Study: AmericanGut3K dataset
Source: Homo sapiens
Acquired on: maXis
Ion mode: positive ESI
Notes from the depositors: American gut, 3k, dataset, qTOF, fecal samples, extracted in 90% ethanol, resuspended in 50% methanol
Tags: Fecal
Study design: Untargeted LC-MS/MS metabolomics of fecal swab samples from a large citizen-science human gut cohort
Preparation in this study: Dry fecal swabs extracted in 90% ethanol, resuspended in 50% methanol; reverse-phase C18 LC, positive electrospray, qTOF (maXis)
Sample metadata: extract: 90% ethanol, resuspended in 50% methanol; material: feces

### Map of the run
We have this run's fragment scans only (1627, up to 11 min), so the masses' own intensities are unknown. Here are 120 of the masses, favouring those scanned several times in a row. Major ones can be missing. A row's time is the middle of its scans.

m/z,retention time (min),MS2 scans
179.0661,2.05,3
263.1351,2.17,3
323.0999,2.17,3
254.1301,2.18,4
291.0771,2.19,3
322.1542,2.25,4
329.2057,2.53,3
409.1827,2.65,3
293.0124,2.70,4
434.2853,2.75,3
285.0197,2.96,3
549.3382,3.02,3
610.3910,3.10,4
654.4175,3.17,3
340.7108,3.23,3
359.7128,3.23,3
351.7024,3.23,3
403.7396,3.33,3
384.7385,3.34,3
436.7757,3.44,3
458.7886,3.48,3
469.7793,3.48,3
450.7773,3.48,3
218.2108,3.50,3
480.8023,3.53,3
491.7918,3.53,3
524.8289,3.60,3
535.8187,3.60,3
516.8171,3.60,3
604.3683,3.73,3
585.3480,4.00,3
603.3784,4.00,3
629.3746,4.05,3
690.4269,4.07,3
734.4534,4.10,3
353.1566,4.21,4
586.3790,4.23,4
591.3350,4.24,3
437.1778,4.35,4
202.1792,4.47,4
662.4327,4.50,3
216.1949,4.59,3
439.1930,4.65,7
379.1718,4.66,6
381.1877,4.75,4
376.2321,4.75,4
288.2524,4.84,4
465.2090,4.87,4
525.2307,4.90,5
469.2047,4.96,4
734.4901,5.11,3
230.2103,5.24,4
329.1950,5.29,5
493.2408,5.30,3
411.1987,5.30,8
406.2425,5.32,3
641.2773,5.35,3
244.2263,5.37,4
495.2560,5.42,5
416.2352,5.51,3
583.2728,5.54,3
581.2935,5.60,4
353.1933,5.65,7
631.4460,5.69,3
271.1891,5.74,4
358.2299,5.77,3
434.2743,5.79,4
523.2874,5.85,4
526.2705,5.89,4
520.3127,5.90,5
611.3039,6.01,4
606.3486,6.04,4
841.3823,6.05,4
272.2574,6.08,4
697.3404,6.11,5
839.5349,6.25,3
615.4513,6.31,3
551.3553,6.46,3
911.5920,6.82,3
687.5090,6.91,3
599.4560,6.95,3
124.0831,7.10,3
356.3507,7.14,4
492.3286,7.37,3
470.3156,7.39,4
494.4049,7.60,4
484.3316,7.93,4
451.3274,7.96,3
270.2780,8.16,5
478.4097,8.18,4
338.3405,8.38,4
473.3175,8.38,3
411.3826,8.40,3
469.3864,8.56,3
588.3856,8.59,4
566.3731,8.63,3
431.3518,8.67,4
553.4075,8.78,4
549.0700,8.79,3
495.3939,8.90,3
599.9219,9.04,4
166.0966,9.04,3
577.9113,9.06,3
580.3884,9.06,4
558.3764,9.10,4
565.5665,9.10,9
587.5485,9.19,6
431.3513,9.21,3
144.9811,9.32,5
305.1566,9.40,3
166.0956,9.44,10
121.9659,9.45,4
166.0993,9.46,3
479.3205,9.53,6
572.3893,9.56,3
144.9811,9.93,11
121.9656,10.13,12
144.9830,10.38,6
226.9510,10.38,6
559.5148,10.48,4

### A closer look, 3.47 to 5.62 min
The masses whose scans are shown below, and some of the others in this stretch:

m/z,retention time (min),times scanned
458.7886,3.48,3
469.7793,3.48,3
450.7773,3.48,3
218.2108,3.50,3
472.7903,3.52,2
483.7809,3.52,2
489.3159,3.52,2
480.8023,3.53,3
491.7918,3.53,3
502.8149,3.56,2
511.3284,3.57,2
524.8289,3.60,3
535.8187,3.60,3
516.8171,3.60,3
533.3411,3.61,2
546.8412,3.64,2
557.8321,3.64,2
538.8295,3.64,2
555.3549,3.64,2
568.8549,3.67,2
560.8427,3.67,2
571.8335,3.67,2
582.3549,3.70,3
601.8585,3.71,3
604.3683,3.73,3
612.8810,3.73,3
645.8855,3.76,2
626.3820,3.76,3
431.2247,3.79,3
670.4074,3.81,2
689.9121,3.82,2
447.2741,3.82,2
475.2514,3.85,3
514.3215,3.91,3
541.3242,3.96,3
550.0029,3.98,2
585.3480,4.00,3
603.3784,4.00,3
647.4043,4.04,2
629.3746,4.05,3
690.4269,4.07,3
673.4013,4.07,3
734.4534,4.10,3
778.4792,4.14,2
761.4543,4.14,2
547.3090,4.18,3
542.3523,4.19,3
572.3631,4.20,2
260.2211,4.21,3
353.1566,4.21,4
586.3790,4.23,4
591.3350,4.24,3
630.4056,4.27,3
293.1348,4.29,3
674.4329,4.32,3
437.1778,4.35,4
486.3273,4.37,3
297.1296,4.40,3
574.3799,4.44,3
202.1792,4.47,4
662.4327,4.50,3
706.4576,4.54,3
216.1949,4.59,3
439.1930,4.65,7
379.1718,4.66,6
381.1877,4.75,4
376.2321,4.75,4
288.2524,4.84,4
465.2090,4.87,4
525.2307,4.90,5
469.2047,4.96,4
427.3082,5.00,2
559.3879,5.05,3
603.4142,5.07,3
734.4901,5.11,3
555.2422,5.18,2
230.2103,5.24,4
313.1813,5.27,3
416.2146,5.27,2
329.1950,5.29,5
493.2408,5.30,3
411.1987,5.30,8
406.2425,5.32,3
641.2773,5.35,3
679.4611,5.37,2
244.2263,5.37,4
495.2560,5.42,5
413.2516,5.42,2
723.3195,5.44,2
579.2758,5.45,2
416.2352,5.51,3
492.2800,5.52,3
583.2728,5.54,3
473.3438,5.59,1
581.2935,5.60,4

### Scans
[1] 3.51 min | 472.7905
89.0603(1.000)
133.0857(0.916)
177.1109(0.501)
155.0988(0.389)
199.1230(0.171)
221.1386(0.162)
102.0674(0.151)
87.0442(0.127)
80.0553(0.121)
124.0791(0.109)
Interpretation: Small ions: 89.0603 C4H9O2+, 87.0442 C4H7O2+.

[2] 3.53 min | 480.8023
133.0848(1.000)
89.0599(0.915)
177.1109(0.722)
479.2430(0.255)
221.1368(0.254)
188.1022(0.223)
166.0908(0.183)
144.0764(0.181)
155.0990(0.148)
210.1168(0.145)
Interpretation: Small ions: 89.0599 C4H9O2+.

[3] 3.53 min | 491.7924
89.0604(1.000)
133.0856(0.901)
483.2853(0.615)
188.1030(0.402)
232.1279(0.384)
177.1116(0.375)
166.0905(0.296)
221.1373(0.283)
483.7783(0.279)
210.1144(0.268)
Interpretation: Small ions: 89.0604 C4H9O2+.

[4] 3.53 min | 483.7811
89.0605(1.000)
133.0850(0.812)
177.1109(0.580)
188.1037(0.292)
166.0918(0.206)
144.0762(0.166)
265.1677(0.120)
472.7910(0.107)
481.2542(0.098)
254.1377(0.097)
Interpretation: Small ions: 144.0762 C5H10N3O2+, 89.0605 C4H9O2+.

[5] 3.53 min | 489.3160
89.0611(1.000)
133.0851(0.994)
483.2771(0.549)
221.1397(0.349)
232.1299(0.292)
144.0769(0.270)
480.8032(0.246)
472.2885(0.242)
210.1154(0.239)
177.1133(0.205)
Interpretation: Losses from the precursor: NH3 to 472.2885.

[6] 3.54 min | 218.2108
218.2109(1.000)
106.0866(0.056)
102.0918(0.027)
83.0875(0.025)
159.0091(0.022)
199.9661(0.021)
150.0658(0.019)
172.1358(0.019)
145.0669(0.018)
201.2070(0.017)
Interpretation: Tentative composition C12H28NO2+.

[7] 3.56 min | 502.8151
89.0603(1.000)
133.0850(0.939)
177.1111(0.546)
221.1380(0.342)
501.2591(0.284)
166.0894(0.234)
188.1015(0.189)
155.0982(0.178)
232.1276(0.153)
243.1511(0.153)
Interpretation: Small ions: 89.0603 C4H9O2+.

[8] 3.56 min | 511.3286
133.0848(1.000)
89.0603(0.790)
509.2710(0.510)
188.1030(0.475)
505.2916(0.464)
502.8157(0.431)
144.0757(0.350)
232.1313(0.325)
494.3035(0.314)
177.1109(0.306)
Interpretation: Tentative composition C28H47O8+. This scan alone may not settle the call. Some main peaks are unassigned, so the spectrum may be mixed.

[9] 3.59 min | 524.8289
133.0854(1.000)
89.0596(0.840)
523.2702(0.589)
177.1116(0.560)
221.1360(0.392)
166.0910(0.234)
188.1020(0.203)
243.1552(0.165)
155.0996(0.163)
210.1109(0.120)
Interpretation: Small ions: 89.0596 C4H9O2+.

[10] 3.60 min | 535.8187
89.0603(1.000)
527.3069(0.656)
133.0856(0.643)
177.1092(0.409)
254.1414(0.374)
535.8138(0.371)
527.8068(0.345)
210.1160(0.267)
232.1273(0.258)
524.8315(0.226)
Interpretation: Small ions: 89.0603 C4H9O2+.

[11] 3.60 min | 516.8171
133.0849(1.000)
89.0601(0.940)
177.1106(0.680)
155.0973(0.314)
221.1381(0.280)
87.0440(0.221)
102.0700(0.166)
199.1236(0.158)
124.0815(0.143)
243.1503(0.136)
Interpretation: Small ions: 89.0601 C4H9O2+, 87.0440 C4H7O2+.

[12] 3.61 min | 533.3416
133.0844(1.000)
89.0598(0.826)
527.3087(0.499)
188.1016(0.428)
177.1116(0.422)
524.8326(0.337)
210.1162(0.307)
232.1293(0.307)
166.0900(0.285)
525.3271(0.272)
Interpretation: Small ions: 89.0598 C4H9O2+.

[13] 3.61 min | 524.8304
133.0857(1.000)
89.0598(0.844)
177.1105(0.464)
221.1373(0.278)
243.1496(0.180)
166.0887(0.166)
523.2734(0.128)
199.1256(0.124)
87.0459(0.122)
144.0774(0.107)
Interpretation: Small ions: 89.0598 C4H9O2+.

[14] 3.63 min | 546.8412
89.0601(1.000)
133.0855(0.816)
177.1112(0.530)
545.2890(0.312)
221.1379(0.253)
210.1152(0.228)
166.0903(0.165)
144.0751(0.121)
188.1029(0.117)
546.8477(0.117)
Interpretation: Small ions: 89.0601 C4H9O2+.

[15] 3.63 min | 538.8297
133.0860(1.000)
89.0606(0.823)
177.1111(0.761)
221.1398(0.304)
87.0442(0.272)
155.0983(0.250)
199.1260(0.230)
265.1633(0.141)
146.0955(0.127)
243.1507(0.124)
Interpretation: Small ions: 146.0955 C10H12N+, 87.0442 C4H7O2+.

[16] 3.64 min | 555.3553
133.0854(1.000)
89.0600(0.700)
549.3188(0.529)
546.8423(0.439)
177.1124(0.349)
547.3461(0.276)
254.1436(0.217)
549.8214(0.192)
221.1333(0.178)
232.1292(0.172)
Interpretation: Tentative composition C30H51O9+. This scan alone may not settle the call. Estimated probability 0.74.
Peak formulas, by exact mass:
89.0600 C4H9O2+
221.1333 C17H17+

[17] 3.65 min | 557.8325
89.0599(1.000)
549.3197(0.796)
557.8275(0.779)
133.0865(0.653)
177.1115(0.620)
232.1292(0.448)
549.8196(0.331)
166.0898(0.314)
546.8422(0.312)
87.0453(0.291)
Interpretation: Small ions: 89.0599 C4H9O2+.

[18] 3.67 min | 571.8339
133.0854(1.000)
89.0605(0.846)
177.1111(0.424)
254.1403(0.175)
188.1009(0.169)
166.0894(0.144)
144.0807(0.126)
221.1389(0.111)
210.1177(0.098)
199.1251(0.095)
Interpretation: Small ions: 144.0807 C10H10N+, 89.0605 C4H9O2+.

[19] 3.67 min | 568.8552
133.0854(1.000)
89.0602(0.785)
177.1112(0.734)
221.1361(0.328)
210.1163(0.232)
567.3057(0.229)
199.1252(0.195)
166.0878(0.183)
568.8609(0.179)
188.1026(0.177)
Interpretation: Small ions: 89.0602 C4H9O2+.

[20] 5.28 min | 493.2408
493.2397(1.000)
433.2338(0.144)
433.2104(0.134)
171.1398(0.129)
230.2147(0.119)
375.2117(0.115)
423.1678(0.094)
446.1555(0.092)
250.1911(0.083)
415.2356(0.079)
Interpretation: Tentative composition C24H38NaO9+. This scan alone may not settle the call.

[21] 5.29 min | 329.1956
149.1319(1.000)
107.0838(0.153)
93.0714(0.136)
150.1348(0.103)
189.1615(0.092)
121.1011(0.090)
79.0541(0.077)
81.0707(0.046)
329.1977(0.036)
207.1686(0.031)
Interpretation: Likely formula C17H28O6 ([M+H]+, ion C17H29O6+). This scan alone may not settle the call. Estimated probability 0.88.
Peak formulas, by exact mass:
79.0541 C6H7+
81.0707 C6H9+
121.1011 C9H13+
149.1319 C11H17+
329.1977 C17H29O6+ (precursor)

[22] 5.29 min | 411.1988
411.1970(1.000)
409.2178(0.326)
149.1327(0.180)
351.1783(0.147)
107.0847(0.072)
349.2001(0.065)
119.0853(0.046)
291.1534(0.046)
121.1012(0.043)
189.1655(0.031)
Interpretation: Likely formula C19H32O8 ([M+Na]+, ion C19H32NaO8+). Estimated probability 0.94. Likely class: Carboxylic acids and derivatives.
Peak formulas, by exact mass:
107.0847 C8H11+
119.0853 C9H11+
121.1012 C9H13+
149.1327 C11H17+
411.1970 C19H32NaO8+ (precursor)

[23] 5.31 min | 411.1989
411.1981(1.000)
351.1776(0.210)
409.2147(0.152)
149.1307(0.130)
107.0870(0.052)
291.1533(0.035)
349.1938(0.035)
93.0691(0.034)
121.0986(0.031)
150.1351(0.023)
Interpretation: Tentative composition C19H32NaO8+. This scan alone may not settle the call. Estimated probability 0.82.
Peak formulas, by exact mass:
93.0691 C7H9+
351.1776 C17H28NaO6+
411.1981 C19H32NaO8+ (precursor)

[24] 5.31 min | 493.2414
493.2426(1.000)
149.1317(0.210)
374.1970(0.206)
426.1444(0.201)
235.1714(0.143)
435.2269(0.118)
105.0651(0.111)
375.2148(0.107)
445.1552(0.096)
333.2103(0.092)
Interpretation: Tentative composition C24H38NaO9+. This scan alone may not settle the call.

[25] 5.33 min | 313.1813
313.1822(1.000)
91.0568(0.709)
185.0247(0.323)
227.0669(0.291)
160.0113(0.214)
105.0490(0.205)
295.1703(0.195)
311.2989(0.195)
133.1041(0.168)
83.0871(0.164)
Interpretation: Tentative composition C17H29O3S+. This scan alone may not settle the call.

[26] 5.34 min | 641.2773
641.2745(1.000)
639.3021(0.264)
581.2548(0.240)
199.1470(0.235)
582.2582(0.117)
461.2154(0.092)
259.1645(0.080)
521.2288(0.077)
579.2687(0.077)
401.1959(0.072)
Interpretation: Losses from the precursor: C2H4O2 to 581.2548, C6H12O6 to 461.2154.

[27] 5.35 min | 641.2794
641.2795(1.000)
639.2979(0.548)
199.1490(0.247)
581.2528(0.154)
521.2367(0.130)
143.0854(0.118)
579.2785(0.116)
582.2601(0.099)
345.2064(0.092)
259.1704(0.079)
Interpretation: Small ions: 143.0854 C11H11+.

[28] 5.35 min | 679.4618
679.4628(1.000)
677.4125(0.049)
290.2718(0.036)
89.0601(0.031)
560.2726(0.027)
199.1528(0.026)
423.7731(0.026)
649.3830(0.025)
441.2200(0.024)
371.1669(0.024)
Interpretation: Tentative composition C33H68NaO12+. Another ion of the same compound would help confirm this.

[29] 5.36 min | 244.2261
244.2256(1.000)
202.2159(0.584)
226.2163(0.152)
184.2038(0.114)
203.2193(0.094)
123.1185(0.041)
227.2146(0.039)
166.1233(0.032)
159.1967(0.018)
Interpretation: Likely formula C14H29NO2 ([M+H]+, ion C14H30NO2+). This scan alone may not settle the call. Estimated probability 0.83.
Possible structures for C14H29NO2 [M+H]+ (probability):
0.31 N-lauroylethanolamine, CCCCCCCCCCCC(=O)NCCO
0.69 something else
Peak formulas, by exact mass:
202.2159 C12H28NO+
226.2163 C14H28NO+
244.2256 C14H30NO2+ (precursor)

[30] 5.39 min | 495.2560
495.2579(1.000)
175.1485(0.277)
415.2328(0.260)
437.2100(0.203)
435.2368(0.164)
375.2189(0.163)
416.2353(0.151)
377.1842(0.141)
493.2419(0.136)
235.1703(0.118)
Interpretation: Tentative composition C24H40NaO9+. This scan alone may not settle the call.

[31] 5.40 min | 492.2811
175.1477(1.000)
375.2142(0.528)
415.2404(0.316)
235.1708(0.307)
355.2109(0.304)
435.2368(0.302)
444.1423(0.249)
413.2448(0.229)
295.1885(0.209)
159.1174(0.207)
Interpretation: Composition C23H42NO10+; not identified further. This scan alone may not settle the call. Estimated probability 0.92.
Peak formulas, by exact mass:
159.1174 C12H15+
175.1477 C13H19+
295.1885 C17H27O4+
355.2109 C19H31O6+
375.2142 C22H31O5+

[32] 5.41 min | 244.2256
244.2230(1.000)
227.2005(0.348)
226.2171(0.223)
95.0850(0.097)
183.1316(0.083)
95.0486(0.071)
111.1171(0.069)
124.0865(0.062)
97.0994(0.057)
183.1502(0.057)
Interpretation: Ranked ion formulas (unconfirmed): C14H30NO2+ 0.90. If right, neutral C14H29NO2, [M+H]+. If C14H30NO2+: peaks explained: 227.2005 C14H27O2+, 226.2171 C14H28NO+, 111.1171 C8H15+, 95.0850 C7H11+, 95.0486 C6H7O+.

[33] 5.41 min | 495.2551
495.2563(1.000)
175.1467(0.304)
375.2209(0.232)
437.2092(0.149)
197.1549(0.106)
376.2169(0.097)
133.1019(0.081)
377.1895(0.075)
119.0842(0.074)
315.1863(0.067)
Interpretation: Tentative composition C24H40NaO9+. This scan alone may not settle the call.

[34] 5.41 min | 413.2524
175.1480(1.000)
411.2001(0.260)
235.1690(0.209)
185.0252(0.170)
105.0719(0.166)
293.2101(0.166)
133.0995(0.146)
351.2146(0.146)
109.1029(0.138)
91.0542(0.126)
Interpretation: Tentative composition C22H37O7+. Estimated probability 0.57.
Possible structures for C22H36O7 [M+H]+ (probability):
0.13 conyzanol B, C=C1CCC2C(C)(C(=O)O)CCCC2(C)C1CCC1(O)C(OC)OC(OC)C1O
0.87 something else
Peak formulas, by exact mass:
91.0542 C7H7+
175.1480 C13H19+
235.1690 C15H23O2+
293.2101 C18H29O3+
351.2146 C20H31O5+

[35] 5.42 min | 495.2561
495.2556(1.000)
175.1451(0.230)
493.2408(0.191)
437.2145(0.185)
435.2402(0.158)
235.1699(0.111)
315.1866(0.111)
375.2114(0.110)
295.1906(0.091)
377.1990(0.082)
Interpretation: Tentative composition C24H40NaO9+. This scan alone may not settle the call.

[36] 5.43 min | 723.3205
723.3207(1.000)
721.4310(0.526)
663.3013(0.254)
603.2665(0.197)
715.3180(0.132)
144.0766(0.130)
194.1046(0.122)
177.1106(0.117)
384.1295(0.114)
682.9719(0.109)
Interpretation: Tentative composition C34H52NaO15+. This scan alone may not settle the call.

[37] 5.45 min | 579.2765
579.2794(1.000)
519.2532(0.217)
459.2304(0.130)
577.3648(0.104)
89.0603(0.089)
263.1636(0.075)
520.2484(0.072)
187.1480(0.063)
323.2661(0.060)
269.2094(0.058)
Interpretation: Tentative composition C28H44NaO11+. Estimated probability 0.57.
Peak formulas, by exact mass:
89.0603 C4H9O2+
187.1480 C14H19+
263.1636 C16H23O3+
519.2532 C26H40NaO9+
579.2794 C28H44NaO11+ (precursor)

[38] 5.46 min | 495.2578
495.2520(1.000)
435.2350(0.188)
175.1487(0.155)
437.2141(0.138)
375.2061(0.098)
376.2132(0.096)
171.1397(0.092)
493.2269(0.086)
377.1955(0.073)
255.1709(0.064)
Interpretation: Tentative composition C24H40NaO9+. This scan alone may not settle the call.

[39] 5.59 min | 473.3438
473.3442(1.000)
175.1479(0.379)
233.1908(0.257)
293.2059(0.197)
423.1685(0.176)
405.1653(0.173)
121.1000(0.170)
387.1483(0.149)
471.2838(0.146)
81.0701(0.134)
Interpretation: Small ions: 81.0701 C6H9+.

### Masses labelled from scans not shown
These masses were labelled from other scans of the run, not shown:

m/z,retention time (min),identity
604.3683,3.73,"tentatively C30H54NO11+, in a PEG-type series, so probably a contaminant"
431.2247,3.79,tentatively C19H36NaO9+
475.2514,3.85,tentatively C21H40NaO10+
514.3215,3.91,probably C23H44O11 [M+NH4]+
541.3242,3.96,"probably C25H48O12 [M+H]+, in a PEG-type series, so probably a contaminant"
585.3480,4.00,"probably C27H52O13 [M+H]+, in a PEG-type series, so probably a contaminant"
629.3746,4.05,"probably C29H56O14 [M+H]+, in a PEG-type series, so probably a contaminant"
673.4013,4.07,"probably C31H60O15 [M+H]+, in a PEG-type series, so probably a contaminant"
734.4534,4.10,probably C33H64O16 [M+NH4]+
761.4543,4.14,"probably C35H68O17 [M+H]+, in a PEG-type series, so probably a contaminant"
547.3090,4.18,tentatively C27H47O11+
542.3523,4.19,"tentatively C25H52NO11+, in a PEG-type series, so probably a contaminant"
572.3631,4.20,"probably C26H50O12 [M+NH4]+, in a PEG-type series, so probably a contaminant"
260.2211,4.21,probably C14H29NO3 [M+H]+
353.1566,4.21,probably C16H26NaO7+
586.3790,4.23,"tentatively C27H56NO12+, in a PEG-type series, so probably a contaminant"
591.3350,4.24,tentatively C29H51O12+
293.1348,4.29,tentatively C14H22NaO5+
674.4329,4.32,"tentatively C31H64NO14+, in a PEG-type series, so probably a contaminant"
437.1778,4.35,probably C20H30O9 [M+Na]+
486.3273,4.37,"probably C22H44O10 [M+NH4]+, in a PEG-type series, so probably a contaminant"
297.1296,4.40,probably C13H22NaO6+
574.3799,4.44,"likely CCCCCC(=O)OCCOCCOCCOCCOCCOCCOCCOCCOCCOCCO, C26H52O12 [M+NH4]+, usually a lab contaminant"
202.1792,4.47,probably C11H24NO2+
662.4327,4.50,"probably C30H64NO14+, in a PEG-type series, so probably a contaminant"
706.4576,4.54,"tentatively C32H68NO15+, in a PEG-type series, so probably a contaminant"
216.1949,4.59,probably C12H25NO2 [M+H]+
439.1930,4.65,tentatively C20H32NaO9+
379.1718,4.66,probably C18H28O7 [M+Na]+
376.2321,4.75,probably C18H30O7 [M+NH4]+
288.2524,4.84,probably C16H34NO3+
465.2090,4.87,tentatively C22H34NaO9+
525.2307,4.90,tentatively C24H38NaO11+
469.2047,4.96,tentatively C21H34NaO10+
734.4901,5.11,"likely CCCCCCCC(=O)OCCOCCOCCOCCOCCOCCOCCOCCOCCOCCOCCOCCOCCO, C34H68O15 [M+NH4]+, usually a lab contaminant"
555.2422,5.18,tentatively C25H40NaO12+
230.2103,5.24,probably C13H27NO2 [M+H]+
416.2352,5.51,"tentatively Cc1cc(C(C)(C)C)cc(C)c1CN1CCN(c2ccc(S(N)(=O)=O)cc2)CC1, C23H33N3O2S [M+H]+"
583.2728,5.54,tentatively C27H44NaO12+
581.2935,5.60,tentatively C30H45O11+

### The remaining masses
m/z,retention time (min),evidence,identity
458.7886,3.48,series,"likely an ethoxylated polymer, one of a series 44.026 Da apart in neutral mass"
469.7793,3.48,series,"likely an ethoxylated polymer, one of a series 44.026 Da apart in neutral mass"
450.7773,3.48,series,"likely an ethoxylated polymer, one of a series 44.026 Da apart in neutral mass"
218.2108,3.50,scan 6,tentatively C12H28NO2+
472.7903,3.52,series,"likely an ethoxylated polymer, one of a series 44.026 Da apart in neutral mass"
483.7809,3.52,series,"likely an ethoxylated polymer, one of a series 44.026 Da apart in neutral mass"
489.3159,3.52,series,"likely an ethoxylated polymer, one of a series 44.026 Da apart in neutral mass"
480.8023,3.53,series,"likely an ethoxylated polymer, one of a series 44.026 Da apart in neutral mass"
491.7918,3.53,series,"likely an ethoxylated polymer, one of a series 44.026 Da apart in neutral mass"
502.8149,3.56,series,"likely an ethoxylated polymer, one of a series 44.026 Da apart in neutral mass"
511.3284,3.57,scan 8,"tentatively C28H47O8+ (the spectrum may be mixed), in a PEG-type series, so probably a contaminant"
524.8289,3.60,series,"likely an ethoxylated polymer, one of a series 44.026 Da apart in neutral mass"
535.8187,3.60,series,"likely an ethoxylated polymer, one of a series 44.026 Da apart in neutral mass"
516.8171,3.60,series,"likely an ethoxylated polymer, one of a series 44.026 Da apart in neutral mass"
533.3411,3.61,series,"likely an ethoxylated polymer, one of a series 44.026 Da apart in neutral mass"
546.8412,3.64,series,"likely an ethoxylated polymer, one of a series 44.026 Da apart in neutral mass"
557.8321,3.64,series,"likely an ethoxylated polymer, one of a series 44.026 Da apart in neutral mass"
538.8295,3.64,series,"likely an ethoxylated polymer, one of a series 44.026 Da apart in neutral mass"
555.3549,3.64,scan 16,"tentatively C30H51O9+, in a PEG-type series, so probably a contaminant"
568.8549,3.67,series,"likely an ethoxylated polymer, one of a series 44.026 Da apart in neutral mass"
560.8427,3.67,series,"likely an ethoxylated polymer, one of a series 44.026 Da apart in neutral mass"
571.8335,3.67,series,"likely an ethoxylated polymer, one of a series 44.026 Da apart in neutral mass"
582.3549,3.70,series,"likely an ethoxylated polymer, one of a series 44.026 Da apart in neutral mass"
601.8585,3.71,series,"likely an ethoxylated polymer, one of a series 44.026 Da apart in neutral mass"
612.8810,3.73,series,"likely an ethoxylated polymer, one of a series 44.026 Da apart in neutral mass"
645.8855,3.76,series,"likely an ethoxylated polymer, one of a series 44.026 Da apart in neutral mass"
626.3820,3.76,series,"likely an ethoxylated polymer, one of a series 44.026 Da apart in neutral mass"
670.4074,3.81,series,"likely an ethoxylated polymer, one of a series 44.026 Da apart in neutral mass"
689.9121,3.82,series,"likely an ethoxylated polymer, one of a series 44.026 Da apart in neutral mass"
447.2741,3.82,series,"likely an ethoxylated polymer, one of a series 44.026 Da apart in neutral mass"
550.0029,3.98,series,"likely an ethoxylated polymer, one of a series 44.026 Da apart in neutral mass"
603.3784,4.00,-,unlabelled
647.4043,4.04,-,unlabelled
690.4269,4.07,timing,"probably [M+NH4]+ of the molecule that gives 673.4013 (C31H60O15), in a PEG-type series, so probably a contaminant"
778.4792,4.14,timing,"probably [M+NH4]+ of the molecule that gives 761.4543 (C35H68O17), in a PEG-type series, so probably a contaminant"
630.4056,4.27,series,"likely an ethoxylated polymer, one of a series 44.026 Da apart in neutral mass"
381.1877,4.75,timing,probably [M+Na]+ of the molecule that gives 376.2321 (C18H30O7)
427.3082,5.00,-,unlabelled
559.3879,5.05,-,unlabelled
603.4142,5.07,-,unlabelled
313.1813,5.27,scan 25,tentatively C17H29O3S+
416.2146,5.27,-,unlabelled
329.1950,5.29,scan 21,probably C17H28O6 [M+H]+
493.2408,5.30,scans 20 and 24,tentatively C24H38NaO9+
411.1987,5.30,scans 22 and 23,probably C19H32O8 [M+Na]+
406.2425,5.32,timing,probably [M+NH4]+ of the molecule that gives 411.1987 (C19H32O8)
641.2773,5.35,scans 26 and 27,unlabelled
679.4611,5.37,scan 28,tentatively C33H68NaO12+
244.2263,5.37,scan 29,probably C14H29NO2 [M+H]+
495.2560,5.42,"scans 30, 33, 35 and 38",tentatively C24H40NaO9+
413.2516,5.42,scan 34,tentatively C22H37O7+
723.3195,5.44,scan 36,tentatively C34H52NaO15+
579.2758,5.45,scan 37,tentatively C28H44NaO11+
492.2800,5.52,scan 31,probably C23H42NO10+
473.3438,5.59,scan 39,unlabelled

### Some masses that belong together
- At 4.07 min, 2 masses probably come from one molecule, C31H60O15, in a PEG-type series, so probably a contaminant: 673.4013 [M+H]+ and 690.4269 [M+NH4]+.
- At 4.14 min, 2 masses probably come from one molecule, C35H68O17, in a PEG-type series, so probably a contaminant: 761.4543 [M+H]+ and 778.4792 [M+NH4]+.
- At 4.75 min, 2 masses probably come from one molecule, C18H30O7: 376.2321 [M+NH4]+ and 381.1877 [M+Na]+.
- At 5.30 min, 2 masses probably come from one molecule, C19H32O8: 411.1987 [M+Na]+ and 406.2425 [M+NH4]+.